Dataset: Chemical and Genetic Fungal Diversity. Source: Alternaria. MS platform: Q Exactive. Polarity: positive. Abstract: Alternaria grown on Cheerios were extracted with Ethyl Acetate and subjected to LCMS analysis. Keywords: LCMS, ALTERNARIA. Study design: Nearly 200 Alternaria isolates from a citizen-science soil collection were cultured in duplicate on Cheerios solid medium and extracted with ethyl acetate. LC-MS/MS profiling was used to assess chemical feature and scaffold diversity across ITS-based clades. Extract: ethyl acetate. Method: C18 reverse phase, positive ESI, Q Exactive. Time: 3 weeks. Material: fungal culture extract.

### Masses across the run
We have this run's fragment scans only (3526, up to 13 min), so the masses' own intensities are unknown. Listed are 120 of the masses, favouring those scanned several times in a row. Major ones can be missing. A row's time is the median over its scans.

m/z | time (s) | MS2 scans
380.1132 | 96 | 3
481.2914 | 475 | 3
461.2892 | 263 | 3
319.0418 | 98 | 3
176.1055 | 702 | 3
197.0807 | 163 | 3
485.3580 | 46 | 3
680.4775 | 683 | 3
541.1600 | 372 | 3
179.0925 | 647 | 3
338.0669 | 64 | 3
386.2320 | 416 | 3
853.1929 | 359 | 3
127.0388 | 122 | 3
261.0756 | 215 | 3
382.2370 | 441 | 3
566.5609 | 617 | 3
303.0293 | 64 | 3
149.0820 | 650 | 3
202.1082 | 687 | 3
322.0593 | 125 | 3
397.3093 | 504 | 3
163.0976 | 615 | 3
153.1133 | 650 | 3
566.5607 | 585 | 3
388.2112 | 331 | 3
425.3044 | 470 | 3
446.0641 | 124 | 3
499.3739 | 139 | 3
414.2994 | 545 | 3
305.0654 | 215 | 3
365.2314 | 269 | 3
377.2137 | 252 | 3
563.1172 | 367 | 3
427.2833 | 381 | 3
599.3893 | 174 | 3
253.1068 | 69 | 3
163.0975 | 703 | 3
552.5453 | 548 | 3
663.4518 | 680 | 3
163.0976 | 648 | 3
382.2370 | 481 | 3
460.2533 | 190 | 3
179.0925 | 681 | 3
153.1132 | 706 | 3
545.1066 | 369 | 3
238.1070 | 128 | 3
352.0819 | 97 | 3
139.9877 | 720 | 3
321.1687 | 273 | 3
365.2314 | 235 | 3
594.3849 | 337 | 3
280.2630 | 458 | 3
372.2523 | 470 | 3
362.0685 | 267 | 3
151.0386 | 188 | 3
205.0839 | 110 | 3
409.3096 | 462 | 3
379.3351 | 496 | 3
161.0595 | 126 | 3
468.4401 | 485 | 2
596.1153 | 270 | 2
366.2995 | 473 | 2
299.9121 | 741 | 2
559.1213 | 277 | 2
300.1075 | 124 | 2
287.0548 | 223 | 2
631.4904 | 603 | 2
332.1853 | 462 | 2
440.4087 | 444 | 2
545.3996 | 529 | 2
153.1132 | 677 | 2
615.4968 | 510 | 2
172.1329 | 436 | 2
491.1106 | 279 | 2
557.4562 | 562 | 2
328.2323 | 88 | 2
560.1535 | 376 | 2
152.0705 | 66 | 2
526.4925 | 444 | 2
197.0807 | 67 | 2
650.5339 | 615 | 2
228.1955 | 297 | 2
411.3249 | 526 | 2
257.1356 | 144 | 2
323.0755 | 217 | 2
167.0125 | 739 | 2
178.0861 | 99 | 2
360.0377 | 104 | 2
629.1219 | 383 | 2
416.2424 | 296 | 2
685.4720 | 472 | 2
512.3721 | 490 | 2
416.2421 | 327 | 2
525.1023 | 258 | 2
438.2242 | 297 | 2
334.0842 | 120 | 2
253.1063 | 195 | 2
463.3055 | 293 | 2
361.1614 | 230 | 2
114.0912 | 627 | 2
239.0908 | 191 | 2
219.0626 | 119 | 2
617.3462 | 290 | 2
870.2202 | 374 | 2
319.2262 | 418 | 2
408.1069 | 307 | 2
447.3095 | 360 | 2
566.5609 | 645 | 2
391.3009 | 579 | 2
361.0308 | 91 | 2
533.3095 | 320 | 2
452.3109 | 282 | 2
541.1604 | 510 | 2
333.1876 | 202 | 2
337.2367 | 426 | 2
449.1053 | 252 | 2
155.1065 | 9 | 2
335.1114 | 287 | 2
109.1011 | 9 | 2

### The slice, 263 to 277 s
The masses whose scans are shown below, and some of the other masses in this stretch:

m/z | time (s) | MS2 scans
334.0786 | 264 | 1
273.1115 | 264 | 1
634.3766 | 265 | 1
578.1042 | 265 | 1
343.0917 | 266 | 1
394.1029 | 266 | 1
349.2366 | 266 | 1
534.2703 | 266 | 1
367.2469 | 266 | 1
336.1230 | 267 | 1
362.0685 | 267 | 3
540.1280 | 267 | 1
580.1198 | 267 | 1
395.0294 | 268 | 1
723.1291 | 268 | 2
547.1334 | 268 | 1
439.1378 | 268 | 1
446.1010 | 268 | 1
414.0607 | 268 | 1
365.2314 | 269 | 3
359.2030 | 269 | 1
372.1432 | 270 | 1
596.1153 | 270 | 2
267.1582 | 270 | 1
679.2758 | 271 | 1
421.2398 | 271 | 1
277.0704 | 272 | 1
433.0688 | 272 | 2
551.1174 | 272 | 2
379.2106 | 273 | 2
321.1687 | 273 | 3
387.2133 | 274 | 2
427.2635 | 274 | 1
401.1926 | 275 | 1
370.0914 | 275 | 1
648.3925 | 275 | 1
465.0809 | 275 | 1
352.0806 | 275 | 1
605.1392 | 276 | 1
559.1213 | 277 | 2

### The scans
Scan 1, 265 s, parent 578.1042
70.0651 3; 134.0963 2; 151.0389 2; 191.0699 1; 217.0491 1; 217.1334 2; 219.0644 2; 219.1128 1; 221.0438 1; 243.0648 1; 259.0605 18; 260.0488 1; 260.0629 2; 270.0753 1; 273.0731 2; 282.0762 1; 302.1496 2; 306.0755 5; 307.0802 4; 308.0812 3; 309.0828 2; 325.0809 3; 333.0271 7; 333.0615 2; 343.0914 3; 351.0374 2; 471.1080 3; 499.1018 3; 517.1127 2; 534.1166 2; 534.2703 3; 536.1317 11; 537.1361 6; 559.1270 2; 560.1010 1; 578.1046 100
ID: Fragments with one fitting formula: 134.0963 C9H12N+, 70.0651 C4H8N+.

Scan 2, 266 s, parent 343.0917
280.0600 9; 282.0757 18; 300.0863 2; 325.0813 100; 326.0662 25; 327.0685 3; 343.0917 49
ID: Best ion formula, uncertain: C17H15N2O6+.
Peak formulas, by exact mass: 343.0917 = C17H15N2O6+ (precursor) | 326.0662 = C17H12NO6+ (NH3 lost) | 325.0813 = C17H13N2O5+ (H2O lost) | 282.0757 = C16H12NO4+ (CH3NO2 lost) | 280.0600 = C16H10NO4+ (CH5NO2 lost)

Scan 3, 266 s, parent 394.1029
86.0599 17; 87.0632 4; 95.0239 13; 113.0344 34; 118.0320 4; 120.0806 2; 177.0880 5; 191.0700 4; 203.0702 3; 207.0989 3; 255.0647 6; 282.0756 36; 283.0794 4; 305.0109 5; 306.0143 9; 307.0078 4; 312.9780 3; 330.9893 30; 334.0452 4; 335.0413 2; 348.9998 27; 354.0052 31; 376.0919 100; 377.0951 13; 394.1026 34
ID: Candidate ion formulas, none certain: C20H16N3O6+ 0.84. If right, neutral C20H15N3O6, [M+H]+. Assuming C20H16N3O6+: assigned product ions: 376.0919 C20H14N3O5+, 282.0756 C16H12NO4+, 255.0647 C15H11O4+, 113.0344 C4H5N2O2+, 95.0239 C4H3N2O+, 86.0599 C4H8NO+. Precursor loses H2O to 376.0919.

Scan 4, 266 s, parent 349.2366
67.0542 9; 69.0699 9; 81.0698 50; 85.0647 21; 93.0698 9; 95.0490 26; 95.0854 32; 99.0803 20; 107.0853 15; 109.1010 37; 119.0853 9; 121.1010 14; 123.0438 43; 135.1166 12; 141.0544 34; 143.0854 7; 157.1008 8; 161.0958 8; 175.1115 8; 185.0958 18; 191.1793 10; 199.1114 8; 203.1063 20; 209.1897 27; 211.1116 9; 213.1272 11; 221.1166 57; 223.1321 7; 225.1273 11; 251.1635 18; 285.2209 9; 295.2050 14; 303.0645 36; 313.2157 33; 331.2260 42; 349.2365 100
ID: The ion is C21H33O4+. Class: Prenol lipids.
Peak formulas, by exact mass: 349.2365 = C21H33O4+ (precursor) | 331.2260 = C21H31O3+ (H2O lost) | 313.2157 = C21H29O2+ (2 H2O lost) | 295.2050 = C21H27O+ (3 H2O lost) | 285.2209 = C20H29O+ (CH2O2 + H2O lost) | 251.1635 = C15H23O3+ (C6H10O lost) | 223.1321 = C13H19O3+ | 221.1166 = C13H17O3+ | 209.1897 = C14H25O+ | 203.1063 = C13H15O2+ | 191.1793 = C14H23+ | 185.0958 = C13H13O+ | 175.1115 = C12H15O+ | 161.0958 = C11H13O+ | 157.1008 = C12H13+ | 143.0854 = C11H11+ | 141.0544 = C7H9O3+ | 135.1166 = C10H15+ | 123.0438 = C7H7O2+ | 121.1010 = C9H13+ | 119.0853 = C9H11+ | 109.1010 = C8H13+ | 107.0853 = C8H11+ | 99.0803 = C6H11O+ | 95.0854 = C7H11+ | 95.0490 = C6H7O+ | 93.0698 = C7H9+ | 85.0647 = C5H9O+ | 81.0698 = C6H9+ | 69.0699 = C5H9+ | 67.0542 = C5H7+

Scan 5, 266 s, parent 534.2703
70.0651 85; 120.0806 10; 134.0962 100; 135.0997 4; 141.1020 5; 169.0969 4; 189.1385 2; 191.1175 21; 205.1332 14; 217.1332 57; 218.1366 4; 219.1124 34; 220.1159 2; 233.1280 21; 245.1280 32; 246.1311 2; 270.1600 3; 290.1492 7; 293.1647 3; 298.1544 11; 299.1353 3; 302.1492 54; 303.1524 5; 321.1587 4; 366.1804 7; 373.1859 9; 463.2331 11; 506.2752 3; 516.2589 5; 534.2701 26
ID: Likely formula C29H35N5O5 ([M+H]+, ion C29H36N5O5+). Class: Carboxylic acids and derivatives.
Ranked candidates for C29H35N5O5 [M+H]+: CC1NC(=O)C(Cc2ccccc2)N(C)C(=O)CNC(=O)C(Cc2ccccc2)NC(=O)C2CCCN2C1=O (in silico) (0.20) | none of these (0.80)
Peak formulas, by exact mass: 534.2701 = C29H36N5O5+ (precursor) | 516.2589 = C29H34N5O4+ (H2O lost) | 463.2331 = C26H31N4O4+ (C3H5NO lost) | 373.1859 = C19H25N4O4+ | 366.1804 = C21H24N3O3+ | 302.1492 = C16H20N3O3+ | 298.1544 = C17H20N3O2+ | 290.1492 = C15H20N3O3+ | 245.1280 = C14H17N2O2+ | 233.1280 = C13H17N2O2+ | 219.1124 = C12H15N2O2+ | 217.1332 = C13H17N2O+ | 205.1332 = C12H17N2O+ | 191.1175 = C11H15N2O+ | 141.1020 = C7H13N2O+ | 134.0962 = C9H12N+ | 120.0806 = C8H10N+ | 70.0651 = C4H8N+

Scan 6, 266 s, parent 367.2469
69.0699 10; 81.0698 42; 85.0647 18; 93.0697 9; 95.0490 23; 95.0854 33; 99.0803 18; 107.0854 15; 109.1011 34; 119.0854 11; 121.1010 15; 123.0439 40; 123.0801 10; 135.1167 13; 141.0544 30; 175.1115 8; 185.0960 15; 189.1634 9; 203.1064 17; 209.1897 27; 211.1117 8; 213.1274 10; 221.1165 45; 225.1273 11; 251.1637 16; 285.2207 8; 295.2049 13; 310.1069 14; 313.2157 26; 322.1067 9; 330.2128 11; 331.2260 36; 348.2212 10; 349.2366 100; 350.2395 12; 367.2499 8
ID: The ion is C21H35O5+.
Peak formulas, by exact mass: 367.2499 = C21H35O5+ (precursor) | 349.2366 = C21H33O4+ (H2O lost) | 331.2260 = C21H31O3+ (2 H2O lost) | 313.2157 = C21H29O2+ (3 H2O lost) | 295.2049 = C21H27O+ | 285.2207 = C20H29O+ | 251.1637 = C15H23O3+ | 221.1165 = C13H17O3+ | 209.1897 = C14H25O+ | 189.1634 = C14H21+ | 185.0960 = C13H13O+ | 175.1115 = C12H15O+ | 141.0544 = C7H9O3+ | 135.1167 = C10H15+ | 123.0801 = C8H11O+ | 123.0439 = C7H7O2+ | 121.1010 = C9H13+ | 119.0854 = C9H11+ | 109.1011 = C8H13+ | 107.0854 = C8H11+ | 99.0803 = C6H11O+ | 95.0854 = C7H11+ | 95.0490 = C6H7O+ | 93.0697 = C7H9+ | 85.0647 = C5H9O+ | 81.0698 = C6H9+ | 69.0699 = C5H9+

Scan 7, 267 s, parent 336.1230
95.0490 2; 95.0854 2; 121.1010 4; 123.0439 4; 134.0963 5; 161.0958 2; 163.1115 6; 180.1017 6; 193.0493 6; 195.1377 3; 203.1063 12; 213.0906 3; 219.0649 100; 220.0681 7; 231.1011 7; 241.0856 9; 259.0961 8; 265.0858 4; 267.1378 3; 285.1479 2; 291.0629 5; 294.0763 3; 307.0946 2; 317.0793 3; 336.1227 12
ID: Candidate ion formulas, none certain: C20H18NO4+ 0.35. Fragments with one fitting formula: 134.0963 C9H12N+.

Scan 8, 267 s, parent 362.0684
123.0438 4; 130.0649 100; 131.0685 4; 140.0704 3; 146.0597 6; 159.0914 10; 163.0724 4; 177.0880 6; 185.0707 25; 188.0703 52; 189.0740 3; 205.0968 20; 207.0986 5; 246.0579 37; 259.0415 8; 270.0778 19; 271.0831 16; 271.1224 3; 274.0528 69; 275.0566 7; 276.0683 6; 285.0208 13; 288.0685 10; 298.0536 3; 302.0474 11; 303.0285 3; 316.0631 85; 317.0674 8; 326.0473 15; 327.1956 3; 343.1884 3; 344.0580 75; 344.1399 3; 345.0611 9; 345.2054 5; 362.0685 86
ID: Likely formula C17H15NO6S ([M+H]+, ion C17H16NO6S+). This scan alone may not settle the call.
Peak formulas, by exact mass: 362.0685 = C17H16NO6S+ (precursor) | 344.0580 = C17H14NO5S+ (H2O lost) | 326.0473 = C17H12NO4S+ (2 H2O lost) | 316.0631 = C16H14NO4S+ (CH2O2 lost) | 302.0474 = C15H12NO4S+ (C2H4O2 lost) | 288.0685 = C15H14NO3S+ (C2H2O3 lost) | 285.0208 = C15H9O4S+ (C2H7NO2 lost) | 276.0683 = C14H14NO3S+ (C3H2O3 lost) | 274.0528 = C14H12NO3S+ (C3H4O3 lost) | 271.0831 = C15H13NO4+• | 259.0415 = C14H11O3S+ | 246.0579 = C13H12NO2S+ | 188.0703 = C11H10NO2+ | 146.0597 = C9H8NO+ | 130.0649 = C9H8N+ | 123.0438 = C7H7O2+

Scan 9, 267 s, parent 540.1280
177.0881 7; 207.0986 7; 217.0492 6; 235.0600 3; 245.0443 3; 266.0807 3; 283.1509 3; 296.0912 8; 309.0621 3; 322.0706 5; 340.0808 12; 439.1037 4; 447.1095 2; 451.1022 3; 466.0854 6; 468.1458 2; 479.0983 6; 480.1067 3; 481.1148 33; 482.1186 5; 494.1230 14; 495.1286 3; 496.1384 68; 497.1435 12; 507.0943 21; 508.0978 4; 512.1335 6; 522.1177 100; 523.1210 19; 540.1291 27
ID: Tentatively Fredericamycin A, CC=CC=Cc1cc2cc3c(c(O)c2c(=O)[nH]1)C1(CC3)C(O)=c2c(=O)c3c(=O)cc(OC)c(=O)c=3c(=O)c2=C1O (C30H21NO9, [M+H]+).
Ranked candidates for C30H21NO9 [M+H]+: Fredericamycin A, CC=CC=Cc1cc2cc3c(c(O)c2c(=O)[nH]1)C1(CC3)C(O)=c2c(=O)c3c(=O)cc(OC)c(=O)c=3c(=O)c2=C1O (0.63) | none of these (0.37)
Peak formulas, by exact mass: 540.1291 = C30H22NO9+ (precursor) | 522.1177 = C30H20NO8+ (H2O lost) | 512.1335 = C29H22NO8+ (CO lost) | 507.0943 = C29H17NO8+• | 496.1384 = C29H22NO7+ (CO2 lost) | 494.1230 = C29H20NO7+ (CH2O2 lost) | 481.1148 = C28H19NO7+• | 340.0808 = C18H14NO6+ | 322.0706 = C18H12NO5+ | 296.0912 = C17H14NO4+ | 217.0492 = C12H9O4+

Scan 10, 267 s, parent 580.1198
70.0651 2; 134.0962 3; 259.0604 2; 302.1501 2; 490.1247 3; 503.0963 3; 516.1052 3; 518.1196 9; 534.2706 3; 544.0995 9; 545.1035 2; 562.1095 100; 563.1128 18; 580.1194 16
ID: Likely formula C30H23NO10 ([M+Na]+, ion C30H23NNaO10+).
Peak formulas, by exact mass: 580.1194 = C30H23NNaO10+ (precursor) | 562.1095 = C30H21NNaO9+ (H2O lost) | 518.1196 = C29H21NNaO7+ (CH2O3 lost)

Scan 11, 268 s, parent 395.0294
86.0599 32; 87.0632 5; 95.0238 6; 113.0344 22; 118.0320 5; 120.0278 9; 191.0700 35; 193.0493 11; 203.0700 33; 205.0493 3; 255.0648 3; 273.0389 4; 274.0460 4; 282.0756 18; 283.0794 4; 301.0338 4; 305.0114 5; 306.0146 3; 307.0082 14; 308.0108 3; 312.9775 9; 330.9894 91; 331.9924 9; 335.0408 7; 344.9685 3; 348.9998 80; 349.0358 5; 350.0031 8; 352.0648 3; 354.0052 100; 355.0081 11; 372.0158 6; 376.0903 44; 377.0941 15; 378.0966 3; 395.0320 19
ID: Fragments with one fitting formula: 113.0344 C4H5N2O2+, 95.0238 C4H3N2O+, 86.0599 C4H8NO+.

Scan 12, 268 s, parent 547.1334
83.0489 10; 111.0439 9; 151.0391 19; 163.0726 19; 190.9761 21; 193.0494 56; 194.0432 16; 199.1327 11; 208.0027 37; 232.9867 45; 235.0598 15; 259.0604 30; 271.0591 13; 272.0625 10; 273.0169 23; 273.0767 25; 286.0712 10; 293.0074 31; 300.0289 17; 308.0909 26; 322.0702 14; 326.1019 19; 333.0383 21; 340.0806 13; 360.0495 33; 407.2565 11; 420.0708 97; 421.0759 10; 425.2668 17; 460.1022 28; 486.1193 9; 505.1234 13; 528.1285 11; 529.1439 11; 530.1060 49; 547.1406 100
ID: Candidate ion formulas, none certain: C20H27N4O12S+ 0.81. Assuming C20H27N4O12S+: assigned product ions: 530.1060 C20H24N3O12S+, 505.1234 C18H25N4O11S+, 460.1022 C17H22N3O10S+, 420.0708 C14H18N3O10S+, 360.0495 C12H14N3O8S+, 273.0767 C16H9N4O+, 235.0598 C12H11O5+, 232.9867 C6H5N2O6S+, 199.1327 C11H19O3+, 193.0494 C10H9O4+, 190.9761 C4H3N2O5S+, 151.0391 C8H7O3+, 111.0439 C6H7O2+, 83.0489 C5H7O+. Precursor loses NH3 to 530.1060, C2H2O to 505.1234.

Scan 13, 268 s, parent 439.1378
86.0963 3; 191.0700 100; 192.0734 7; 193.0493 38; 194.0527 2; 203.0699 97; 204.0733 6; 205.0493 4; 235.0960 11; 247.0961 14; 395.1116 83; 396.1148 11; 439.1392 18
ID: Best ion formula, uncertain: C24H23O8+.
Peak formulas, by exact mass: 439.1392 = C24H23O8+ (precursor) | 395.1116 = C22H19O7+ (C2H4O lost) | 247.0961 = C14H15O4+ | 235.0960 = C13H15O4+ | 205.0493 = C11H9O4+ | 203.0699 = C12H11O3+ | 193.0493 = C10H9O4+ | 191.0700 = C11H11O3+

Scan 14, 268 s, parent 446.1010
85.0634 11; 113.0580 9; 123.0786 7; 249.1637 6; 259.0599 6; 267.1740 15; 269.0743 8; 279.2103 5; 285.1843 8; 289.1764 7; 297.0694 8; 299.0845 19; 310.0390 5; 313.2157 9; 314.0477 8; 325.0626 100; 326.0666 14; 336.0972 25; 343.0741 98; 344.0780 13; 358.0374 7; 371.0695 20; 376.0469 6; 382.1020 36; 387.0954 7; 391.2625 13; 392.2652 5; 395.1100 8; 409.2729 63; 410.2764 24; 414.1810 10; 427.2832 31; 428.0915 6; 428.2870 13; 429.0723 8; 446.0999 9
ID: Likely formula C20H19N3O7S ([M+H]+, ion C20H20N3O7S+).

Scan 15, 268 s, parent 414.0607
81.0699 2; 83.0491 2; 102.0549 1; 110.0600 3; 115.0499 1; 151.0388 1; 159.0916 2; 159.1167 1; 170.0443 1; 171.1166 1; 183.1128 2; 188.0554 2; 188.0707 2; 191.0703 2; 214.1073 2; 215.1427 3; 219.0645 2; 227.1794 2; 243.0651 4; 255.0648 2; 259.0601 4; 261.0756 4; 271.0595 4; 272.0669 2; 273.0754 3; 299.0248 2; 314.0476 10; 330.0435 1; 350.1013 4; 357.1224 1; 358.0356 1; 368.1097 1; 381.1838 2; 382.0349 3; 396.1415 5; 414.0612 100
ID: Likely formula C18H17NO7S ([M+Na]+, ion C18H17NNaO7S+). This ion alone may not settle the call.
Peak formulas, by exact mass: 414.0612 = C18H17NNaO7S+ (precursor) | 382.0349 = C17H13NNaO6S+ (CH4O lost) | 358.0356 = C15H13NNaO6S+ (C3H4O lost) | 330.0435 = C16H12NO5S+ (C2H5NaO2 lost) | 314.0476 = C16H12NO4S+ | 299.0248 = C15H9NO4S+• | 273.0754 = C15H13O5+ | 272.0669 = C16H11NNaO2+ | 271.0595 = C15H11O5+ | 261.0756 = C14H13O5+ | 259.0601 = C14H11O5+ | 255.0648 = C15H11O4+ | 243.0651 = C14H11O4+ | 219.0645 = C12H11O4+ | 191.0703 = C11H11O3+ | 188.0554 = C7H10NO5+ | 171.1166 = C13H15+ | 170.0443 = C7H8NO4+ | 159.1167 = C12H15+ | 151.0388 = C8H7O3+ | 110.0600 = C6H8NO+ | 102.0549 = C4H8NO2+ | 83.0491 = C5H7O+ | 81.0699 = C6H9+

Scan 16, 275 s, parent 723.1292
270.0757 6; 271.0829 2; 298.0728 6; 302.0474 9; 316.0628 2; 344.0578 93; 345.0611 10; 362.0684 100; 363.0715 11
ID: Elutes with scan 8, and together they fit one molecule, C17H15NO6S, as [M+H]+ there and [2M+H]+ here. Without that clue: The ion at 362.0684 would be the monomer if this is a proton-bound dimer. Candidate ion formulas, none certain: C33H27N2O17+ 0.12.

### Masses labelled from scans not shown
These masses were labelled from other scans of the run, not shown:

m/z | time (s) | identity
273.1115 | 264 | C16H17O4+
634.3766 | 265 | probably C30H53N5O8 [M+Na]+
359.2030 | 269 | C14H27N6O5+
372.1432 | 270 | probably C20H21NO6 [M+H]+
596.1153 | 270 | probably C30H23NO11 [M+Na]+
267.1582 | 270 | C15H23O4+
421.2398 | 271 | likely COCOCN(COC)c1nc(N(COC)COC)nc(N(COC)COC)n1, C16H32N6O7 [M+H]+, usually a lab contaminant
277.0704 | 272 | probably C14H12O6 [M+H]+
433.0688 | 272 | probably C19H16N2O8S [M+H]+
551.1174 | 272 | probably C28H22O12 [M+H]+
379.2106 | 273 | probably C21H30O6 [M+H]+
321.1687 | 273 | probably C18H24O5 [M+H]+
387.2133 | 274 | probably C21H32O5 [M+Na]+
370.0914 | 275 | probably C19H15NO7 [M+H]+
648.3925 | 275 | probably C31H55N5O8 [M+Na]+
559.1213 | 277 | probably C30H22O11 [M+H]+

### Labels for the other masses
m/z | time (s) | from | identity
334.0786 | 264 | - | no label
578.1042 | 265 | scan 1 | no label
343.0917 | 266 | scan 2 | tentatively C17H15N2O6+
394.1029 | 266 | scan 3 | no label
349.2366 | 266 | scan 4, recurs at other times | C21H33O4+ (perhaps background, or a peak's tail)
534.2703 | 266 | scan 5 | probably C29H35N5O5 [M+H]+
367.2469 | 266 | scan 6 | C21H35O5+
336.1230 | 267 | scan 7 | no label
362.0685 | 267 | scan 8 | probably C17H15NO6S [M+H]+
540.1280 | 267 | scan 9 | tentatively Fredericamycin A, C30H21NO9 [M+H]+
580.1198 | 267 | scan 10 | probably C30H23NO10 [M+Na]+
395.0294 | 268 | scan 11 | no label
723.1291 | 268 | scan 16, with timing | probably [2M+H]+ of the molecule that gives 362.0685 (C17H15NO6S)
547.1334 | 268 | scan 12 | no label
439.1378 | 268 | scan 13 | tentatively C24H23O8+
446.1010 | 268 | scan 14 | probably C20H19N3O7S [M+H]+
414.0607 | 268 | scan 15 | probably C18H17NO7S [M+Na]+
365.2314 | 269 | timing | probably [M+H]+ of the molecule that gives 387.2133 (C21H32O5)
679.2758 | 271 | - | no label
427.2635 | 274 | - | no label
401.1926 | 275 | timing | probably [M+Na]+ of the molecule that gives 379.2106 (C21H30O6)
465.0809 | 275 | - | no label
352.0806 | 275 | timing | probably [M+H-H2O]+ of the molecule that gives 370.0914 (C19H15NO7)
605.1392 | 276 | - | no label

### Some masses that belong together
- At 267 s, 2 masses probably come from one molecule, C17H15NO6S: 362.0685 [M+H]+ and 723.1291 [2M+H]+.
- At 273 s, 2 masses probably come from one molecule, C21H30O6: 379.2106 [M+H]+ and 401.1926 [M+Na]+.
- At 274 s, 2 masses probably come from one molecule, C21H32O5: 387.2133 [M+Na]+ and 365.2314 [M+H]+.
- At 275 s, 2 masses probably come from one molecule, C19H15NO7: 370.0914 [M+H]+ and 352.0806 [M+H-H2O]+.